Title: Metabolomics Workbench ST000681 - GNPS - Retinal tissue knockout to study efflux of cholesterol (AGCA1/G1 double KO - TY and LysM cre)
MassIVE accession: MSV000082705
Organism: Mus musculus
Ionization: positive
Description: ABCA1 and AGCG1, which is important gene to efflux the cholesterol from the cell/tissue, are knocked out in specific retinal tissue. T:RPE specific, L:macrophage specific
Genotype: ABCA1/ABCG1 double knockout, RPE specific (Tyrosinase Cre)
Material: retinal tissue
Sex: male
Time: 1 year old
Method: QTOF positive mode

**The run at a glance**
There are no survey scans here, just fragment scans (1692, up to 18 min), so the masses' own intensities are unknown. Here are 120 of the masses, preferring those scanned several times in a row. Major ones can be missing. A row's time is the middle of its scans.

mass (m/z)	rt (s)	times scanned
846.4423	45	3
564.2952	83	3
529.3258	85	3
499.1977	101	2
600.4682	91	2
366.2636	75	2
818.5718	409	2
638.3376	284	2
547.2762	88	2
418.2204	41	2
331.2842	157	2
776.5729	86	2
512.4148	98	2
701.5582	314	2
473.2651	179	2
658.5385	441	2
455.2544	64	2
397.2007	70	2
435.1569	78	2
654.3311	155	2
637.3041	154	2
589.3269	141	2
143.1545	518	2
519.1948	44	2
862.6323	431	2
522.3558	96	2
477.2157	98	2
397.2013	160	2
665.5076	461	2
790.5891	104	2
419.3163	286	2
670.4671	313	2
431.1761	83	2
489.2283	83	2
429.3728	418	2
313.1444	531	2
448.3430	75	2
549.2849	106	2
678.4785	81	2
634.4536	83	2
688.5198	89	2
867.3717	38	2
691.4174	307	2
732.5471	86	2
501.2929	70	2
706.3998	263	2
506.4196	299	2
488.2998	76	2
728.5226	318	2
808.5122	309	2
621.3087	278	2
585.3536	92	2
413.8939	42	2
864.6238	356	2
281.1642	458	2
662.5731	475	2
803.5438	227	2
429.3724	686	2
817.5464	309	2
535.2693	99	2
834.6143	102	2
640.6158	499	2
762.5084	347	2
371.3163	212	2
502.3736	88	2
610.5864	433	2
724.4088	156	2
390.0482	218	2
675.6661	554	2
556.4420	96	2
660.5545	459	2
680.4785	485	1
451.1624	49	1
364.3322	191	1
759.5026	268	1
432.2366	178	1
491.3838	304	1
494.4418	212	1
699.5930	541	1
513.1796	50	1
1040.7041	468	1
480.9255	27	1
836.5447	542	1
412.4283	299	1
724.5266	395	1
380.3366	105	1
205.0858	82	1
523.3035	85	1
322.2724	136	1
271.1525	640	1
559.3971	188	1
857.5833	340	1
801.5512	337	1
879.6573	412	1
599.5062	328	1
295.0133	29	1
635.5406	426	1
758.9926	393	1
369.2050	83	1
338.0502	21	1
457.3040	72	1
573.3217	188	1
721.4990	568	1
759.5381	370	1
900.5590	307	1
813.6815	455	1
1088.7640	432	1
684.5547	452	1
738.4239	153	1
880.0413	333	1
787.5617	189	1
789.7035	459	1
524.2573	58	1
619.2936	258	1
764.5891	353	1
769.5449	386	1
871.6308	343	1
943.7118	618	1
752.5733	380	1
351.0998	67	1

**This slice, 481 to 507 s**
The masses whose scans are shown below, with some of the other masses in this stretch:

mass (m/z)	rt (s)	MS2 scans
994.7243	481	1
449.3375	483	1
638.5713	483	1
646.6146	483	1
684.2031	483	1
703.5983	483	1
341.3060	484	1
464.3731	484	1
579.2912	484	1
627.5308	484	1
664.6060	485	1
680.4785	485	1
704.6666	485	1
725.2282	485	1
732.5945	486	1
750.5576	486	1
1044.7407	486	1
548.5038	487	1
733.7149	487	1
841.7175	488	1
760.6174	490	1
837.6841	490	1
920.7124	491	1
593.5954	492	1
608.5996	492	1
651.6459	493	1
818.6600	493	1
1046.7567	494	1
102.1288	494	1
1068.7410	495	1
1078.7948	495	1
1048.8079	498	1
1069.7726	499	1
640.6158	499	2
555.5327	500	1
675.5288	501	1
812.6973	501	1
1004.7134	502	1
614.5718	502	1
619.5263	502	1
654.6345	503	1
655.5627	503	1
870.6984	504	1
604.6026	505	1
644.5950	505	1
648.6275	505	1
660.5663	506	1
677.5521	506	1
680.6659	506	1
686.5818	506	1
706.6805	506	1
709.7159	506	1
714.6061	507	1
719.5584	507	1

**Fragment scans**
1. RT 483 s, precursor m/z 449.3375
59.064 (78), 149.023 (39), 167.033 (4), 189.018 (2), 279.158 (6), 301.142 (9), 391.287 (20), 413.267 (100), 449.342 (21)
Tentative composition C31H45O2+. May be an in-source fragment. Much of the strong signal is not assigned to this ion.

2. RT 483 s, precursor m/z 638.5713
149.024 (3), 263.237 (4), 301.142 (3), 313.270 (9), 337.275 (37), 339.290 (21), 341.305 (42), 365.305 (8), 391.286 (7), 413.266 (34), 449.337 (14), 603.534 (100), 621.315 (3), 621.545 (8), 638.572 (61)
DG 36:2, C39H72O5, [M+NH4]+; diacylglycerol by its class-specific fragments. Only the total of carbons and double bonds is known.
Peak formulas, by exact mass:
- 337.275 = C21H37O3+
- 339.290 = C21H39O3+
- 341.305 = C21H41O3+
- 365.305 = C23H41O3+
- 603.534 = C39H71O4+ (loss of H2O + NH3)
- 621.545 = C39H73O5+ (loss of NH3)
- 638.572 = C39H76NO5+ precursor

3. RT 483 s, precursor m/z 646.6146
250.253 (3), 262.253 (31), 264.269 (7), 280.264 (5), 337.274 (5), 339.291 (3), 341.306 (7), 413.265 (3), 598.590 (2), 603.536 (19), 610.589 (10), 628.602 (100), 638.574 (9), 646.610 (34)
Composition C42H80NO3+; not identified further. Confidence 0.99. Class: Sphingolipids.
Peak formulas, by exact mass:
- 262.253 = C18H32N+
- 264.269 = C18H34N+
- 280.264 = C18H34NO+
- 337.274 = C21H37O3+
- 341.306 = C21H41O3+
- 610.589 = C42H76NO+ (loss of 2 H2O)
- 628.602 = C42H78NO2+ (loss of H2O)
- 646.610 = C42H80NO3+ precursor

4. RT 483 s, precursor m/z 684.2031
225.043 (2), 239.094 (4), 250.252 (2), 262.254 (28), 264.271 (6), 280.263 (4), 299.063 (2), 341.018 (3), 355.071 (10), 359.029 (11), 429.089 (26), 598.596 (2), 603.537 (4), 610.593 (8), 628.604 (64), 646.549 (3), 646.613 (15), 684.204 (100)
Likely siloxane background ion. A better scan would help confirm this. Confidence 0.93.

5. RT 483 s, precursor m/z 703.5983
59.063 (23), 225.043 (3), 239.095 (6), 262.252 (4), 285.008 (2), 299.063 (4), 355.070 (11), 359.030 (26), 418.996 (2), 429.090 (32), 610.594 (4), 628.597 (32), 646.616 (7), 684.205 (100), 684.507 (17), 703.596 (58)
Tentative composition C43H79N2O5+. This ion alone may not settle the call. Much of the strong signal is not assigned to this ion.

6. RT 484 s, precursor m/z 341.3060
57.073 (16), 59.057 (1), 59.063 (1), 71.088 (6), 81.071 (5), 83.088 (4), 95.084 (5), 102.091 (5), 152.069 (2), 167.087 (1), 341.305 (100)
Tentative composition C21H41O3+. May be an in-source fragment.

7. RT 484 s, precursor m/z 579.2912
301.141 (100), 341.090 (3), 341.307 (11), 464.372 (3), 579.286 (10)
Composition C32H44NaO8+; not identified further. A better scan would help confirm this. Confidence 0.96.
Peak formulas, by exact mass:
- 301.141 = C16H22NaO4+

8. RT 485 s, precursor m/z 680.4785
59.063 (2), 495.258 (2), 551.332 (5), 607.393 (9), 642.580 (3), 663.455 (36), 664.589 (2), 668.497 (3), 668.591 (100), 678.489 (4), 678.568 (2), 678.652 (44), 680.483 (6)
Tentative composition C42H67NO4P+. Much of the strong signal is not assigned to this ion.

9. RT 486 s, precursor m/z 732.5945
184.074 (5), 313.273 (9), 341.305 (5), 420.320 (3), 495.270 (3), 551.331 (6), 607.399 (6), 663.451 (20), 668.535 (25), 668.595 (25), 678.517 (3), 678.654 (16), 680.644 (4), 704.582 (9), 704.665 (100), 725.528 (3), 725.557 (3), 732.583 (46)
Tentative composition C41H83NO7P+. Much of the strong signal is not assigned to this ion.

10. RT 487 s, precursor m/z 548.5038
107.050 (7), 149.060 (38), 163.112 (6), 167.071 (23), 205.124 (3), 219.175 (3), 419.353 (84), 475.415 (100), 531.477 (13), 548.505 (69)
Composition C35H66NO3+; not identified further. Confidence 1.00. Class: Fatty Acyls.
Peak formulas, by exact mass:
- 107.050 = C7H7O+
- 149.060 = C9H9O2+
- 163.112 = C11H15O+
- 167.071 = C9H11O3+
- 419.353 = C27H47O3+ (loss of C8H19N)
- 475.415 = C31H55O3+ (loss of C4H11N)
- 531.477 = C35H63O3+ (loss of NH3)
- 548.505 = C35H66NO3+ precursor

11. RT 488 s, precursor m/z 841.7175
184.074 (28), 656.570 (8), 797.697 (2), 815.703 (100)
Probably SM 44:2;O2, C49H97N2O6P, as [M+H]+. A better scan would help confirm this. Confidence 0.80.
Peak formulas, by exact mass:
- 184.074 = C5H15NO4P+
- 815.703 = C47H96N2O6P+ (loss of C2H2)

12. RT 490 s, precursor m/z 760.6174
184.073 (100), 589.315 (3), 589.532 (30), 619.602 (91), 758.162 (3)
Tentative composition C43H87NO7P+. A better scan would help confirm this. Confidence 0.77.
Peak formulas, by exact mass:
- 184.073 = C5H15NO4P+
- 589.532 = C35H74O4P+ (loss of C8H13NO3)
- 619.602 = C41H79O3+ (loss of C2H8NO4P)

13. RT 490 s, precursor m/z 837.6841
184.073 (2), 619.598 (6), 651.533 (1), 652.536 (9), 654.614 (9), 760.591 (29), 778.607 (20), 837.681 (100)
Tentative composition C47H95N2NaO6P+.

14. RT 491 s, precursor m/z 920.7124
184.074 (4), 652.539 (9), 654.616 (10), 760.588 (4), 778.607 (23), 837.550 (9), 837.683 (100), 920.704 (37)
Tentative composition C50H98NO13+.

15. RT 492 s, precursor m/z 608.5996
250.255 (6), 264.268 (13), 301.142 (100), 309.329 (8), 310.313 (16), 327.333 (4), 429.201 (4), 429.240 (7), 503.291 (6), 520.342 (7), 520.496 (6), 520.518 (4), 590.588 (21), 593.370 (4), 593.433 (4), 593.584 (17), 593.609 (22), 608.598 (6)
Tentative composition C39H78NO3+. Much of the strong signal is not assigned to this ion.

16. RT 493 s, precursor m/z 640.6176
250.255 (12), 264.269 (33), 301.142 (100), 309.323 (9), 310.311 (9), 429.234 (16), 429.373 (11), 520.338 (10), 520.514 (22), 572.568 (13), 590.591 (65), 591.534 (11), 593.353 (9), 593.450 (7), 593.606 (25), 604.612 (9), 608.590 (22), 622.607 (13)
Tentative composition C40H82NO4+. A better scan would help confirm this.

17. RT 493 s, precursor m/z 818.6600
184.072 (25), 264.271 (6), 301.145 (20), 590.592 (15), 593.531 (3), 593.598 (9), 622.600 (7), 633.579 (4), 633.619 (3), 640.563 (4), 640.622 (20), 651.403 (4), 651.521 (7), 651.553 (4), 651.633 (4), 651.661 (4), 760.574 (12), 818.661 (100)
Lipid: PC 38:0 (C46H92NO8P, [M+H]+). Only the total of carbons and double bonds is known.
Peak formulas, by exact mass:
- 184.072 = C5H15NO4P+
- 264.271 = C18H34N+
- 301.145 = C18H21O4+
- 590.592 = C39H76NO2+
- 593.531 = C34H74O5P+
- 633.579 = C41H77O4+
- 633.619 = C42H81O3+ (loss of C4H12NO5P)
- 651.633 = C42H83O4+ (loss of C4H10NO4P)
- 818.661 = C46H93NO8P+ precursor

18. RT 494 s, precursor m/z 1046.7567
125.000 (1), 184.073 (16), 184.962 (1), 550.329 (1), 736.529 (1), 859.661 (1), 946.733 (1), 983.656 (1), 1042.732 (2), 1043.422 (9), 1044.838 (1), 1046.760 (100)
Likely formula C64H104NO8P ([M+H]+, ion C64H105NO8P+). Confidence 0.79.
Peak formulas, by exact mass:
- 125.000 = C2H6O4P+
- 184.073 = C5H15NO4P+
- 1046.760 = C64H105NO8P+ precursor

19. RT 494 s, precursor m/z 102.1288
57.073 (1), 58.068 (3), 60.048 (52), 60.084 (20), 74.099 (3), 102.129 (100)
Tentative composition C6H16N+.

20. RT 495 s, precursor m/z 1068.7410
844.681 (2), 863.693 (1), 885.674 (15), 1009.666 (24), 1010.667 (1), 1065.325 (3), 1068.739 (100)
Appears at about the same time as scan 18, and the two masses fit one molecule, C64H104NO8P, as [M+H]+ there and [M+Na]+ here. So this ion is probably C64H104NNaO8P+.
Peak formulas, by exact mass:
- 1009.666 = C61H95NaO8P+ (loss of C3H9N)
- 1068.739 = C64H104NNaO8P+ precursor

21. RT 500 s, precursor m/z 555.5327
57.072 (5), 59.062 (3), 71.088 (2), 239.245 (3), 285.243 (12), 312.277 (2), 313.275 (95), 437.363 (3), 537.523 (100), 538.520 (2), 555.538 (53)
Composition C35H71O4+; not identified further. Confidence 1.00. Class: Glycerolipids.
Peak formulas, by exact mass:
- 285.243 = C17H33O3+
- 313.275 = C19H37O3+
- 537.523 = C35H69O3+ (loss of H2O)
- 555.538 = C35H71O4+ precursor

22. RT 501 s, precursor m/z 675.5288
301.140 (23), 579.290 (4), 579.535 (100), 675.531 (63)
Tentative composition C43H72NaO4+. This ion alone may not settle the call.

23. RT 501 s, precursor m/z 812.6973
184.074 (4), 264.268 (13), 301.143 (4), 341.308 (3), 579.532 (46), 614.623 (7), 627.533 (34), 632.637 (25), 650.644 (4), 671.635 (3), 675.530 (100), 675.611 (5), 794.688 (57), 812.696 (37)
Tentative composition C48H94NO8+. Confidence 0.76. Class: Sphingolipids.
Peak formulas, by exact mass:
- 264.268 = C18H34N+
- 579.532 = C37H71O4+
- 614.623 = C42H80NO+ (loss of C6H14O7)
- 632.637 = C42H82NO2+ (loss of C6H12O6)
- 650.644 = C42H84NO3+ (loss of C6H10O5)
- 675.611 = C40H83O7+ (loss of C8H11NO)
- 794.688 = C48H92NO7+ (loss of H2O)
- 812.696 = C48H94NO8+ precursor

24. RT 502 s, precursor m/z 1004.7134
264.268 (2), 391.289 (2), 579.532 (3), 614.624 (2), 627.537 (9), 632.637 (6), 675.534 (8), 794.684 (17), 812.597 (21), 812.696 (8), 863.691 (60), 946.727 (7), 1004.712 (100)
Tentative composition C61H99NO8P+. A better scan would help confirm this. Confidence 0.69.
Peak formulas, by exact mass:
- 627.537 = C41H71O4+
- 632.637 = C42H82NO2+
- 812.597 = C49H83NO6P+ (loss of C12H16O2)
- 1004.712 = C61H99NO8P+ precursor

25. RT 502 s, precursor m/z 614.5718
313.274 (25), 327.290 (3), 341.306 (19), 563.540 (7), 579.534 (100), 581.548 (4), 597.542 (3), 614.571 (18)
Level 3: DG 16:0_18:0 | C37H72O5 | [M+NH4]+. The spectrum gives chain length, not branching or attachment site.
Peak formulas, by exact mass:
- 313.274 = C19H37O3+
- 341.306 = C21H41O3+
- 579.534 = C37H71O4+ (loss of H2O + NH3)
- 614.571 = C37H76NO5+ precursor

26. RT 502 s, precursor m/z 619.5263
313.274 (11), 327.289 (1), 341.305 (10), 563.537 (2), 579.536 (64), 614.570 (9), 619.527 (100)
Comes out with scan 25, and together they fit one molecule, C37H72O5, as [M+NH4]+ there and [M+Na]+ here. The ion is then C37H72NaO5+.
Peak formulas, by exact mass:
- 313.274 = C19H37O3+
- 341.305 = C21H41O3+
- 619.527 = C37H72NaO5+ precursor

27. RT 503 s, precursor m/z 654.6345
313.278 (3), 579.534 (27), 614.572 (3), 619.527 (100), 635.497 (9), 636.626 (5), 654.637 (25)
Tentative composition C41H84NO4+. A better scan would help confirm this. Much of the strong signal is not assigned to this ion.

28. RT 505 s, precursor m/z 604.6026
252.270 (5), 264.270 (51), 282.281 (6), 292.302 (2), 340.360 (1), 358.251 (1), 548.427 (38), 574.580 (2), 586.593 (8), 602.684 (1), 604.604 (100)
Composition C40H78NO2+; not identified further. Confidence 0.95. Class: Sphingolipids.
Peak formulas, by exact mass:
- 252.270 = C17H34N+
- 264.270 = C18H34N+
- 282.281 = C18H36NO+
- 292.302 = C20H38N+
- 586.593 = C40H76NO+ (loss of H2O)
- 604.604 = C40H78NO2+ precursor

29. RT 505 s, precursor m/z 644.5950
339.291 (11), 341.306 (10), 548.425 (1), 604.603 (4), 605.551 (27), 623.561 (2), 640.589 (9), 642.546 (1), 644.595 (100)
Tentative composition C40H79NNaO3+.

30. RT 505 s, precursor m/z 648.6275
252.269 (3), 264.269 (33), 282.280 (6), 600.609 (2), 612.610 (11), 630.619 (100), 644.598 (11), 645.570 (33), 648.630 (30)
Level 3: Cer 18:1;O2/24:1 | C42H81NO3 | [M+H]+. Double-bond positions are not determined.
Peak formulas, by exact mass:
- 264.269 = C18H34N+
- 282.280 = C18H36NO+
- 612.610 = C42H78NO+ (loss of 2 H2O)
- 630.619 = C42H80NO2+ (loss of H2O)
- 648.630 = C42H82NO3+ precursor

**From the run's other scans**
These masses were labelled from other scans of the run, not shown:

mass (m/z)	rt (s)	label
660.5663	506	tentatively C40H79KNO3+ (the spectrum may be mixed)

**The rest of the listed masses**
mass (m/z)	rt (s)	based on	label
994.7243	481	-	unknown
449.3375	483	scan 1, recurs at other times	tentatively C31H45O2+ (the spectrum may be mixed) (perhaps background, or a peak's tail)
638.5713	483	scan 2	DG 36:2, C39H72O5 [M+NH4]+
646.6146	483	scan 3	C42H80NO3+
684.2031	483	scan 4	probably a siloxane background ion
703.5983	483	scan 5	tentatively C43H79N2O5+ (the spectrum may be mixed)
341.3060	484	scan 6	tentatively C21H41O3+
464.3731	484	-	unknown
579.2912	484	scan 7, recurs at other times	probably C32H44NaO8+ (perhaps background, or a peak's tail)
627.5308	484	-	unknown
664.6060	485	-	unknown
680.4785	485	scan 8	tentatively C42H67NO4P+ (the spectrum may be mixed)
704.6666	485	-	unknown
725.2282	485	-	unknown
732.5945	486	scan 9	tentatively C41H83NO7P+ (the spectrum may be mixed)
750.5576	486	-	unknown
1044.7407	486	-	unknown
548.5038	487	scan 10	C35H66NO3+
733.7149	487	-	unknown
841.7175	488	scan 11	likely SM 44:2;O2, C49H97N2O6P [M+H]+
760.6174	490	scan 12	tentatively C43H87NO7P+
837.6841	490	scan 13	tentatively C47H95N2NaO6P+
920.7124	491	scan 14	tentatively C50H98NO13+
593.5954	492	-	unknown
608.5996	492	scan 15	tentatively C39H78NO3+ (the spectrum may be mixed)
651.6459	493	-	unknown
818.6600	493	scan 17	PC 38:0, C46H92NO8P [M+H]+
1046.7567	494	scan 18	probably C64H104NO8P [M+H]+
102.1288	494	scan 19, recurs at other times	tentatively C6H16N+ (perhaps background, or a peak's tail)
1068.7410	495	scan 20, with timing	probably [M+Na]+ of the molecule that gives 1046.7567 (C64H104NO8P)
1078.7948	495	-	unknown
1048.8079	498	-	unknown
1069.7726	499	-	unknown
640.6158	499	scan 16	tentatively C40H82NO4+
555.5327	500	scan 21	C35H71O4+
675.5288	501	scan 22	tentatively C43H72NaO4+
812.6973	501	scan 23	tentatively C48H94NO8+
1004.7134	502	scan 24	tentatively C61H99NO8P+
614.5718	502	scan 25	DG 16:0_18:0, C37H72O5 [M+NH4]+
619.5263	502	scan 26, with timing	probably [M+Na]+ of the molecule that gives 614.5718 (DG 16:0_18:0)
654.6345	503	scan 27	tentatively C41H84NO4+ (the spectrum may be mixed)
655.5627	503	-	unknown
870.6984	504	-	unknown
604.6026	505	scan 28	C40H78NO2+
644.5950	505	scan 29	tentatively C40H79NNaO3+
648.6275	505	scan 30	Cer 18:1;O2/24:1, C42H81NO3 [M+H]+
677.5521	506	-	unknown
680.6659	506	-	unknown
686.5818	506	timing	probably [M+K]+ of the molecule that gives 648.6275 (Cer 18:1;O2/24:1)
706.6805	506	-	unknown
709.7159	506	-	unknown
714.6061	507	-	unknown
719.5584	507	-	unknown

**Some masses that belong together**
- At 494 s, 2 masses probably come from one molecule, C64H104NO8P: 1046.7567 [M+H]+ and 1068.7410 [M+Na]+.
- At 502 s, 2 masses probably come from one molecule, DG 16:0_18:0 (C37H72O5): 614.5718 [M+NH4]+ and 619.5263 [M+Na]+.
- At 505 s, 2 masses probably come from one molecule, Cer 18:1;O2/24:1 (C42H81NO3): 648.6275 [M+H]+ and 686.5818 [M+K]+.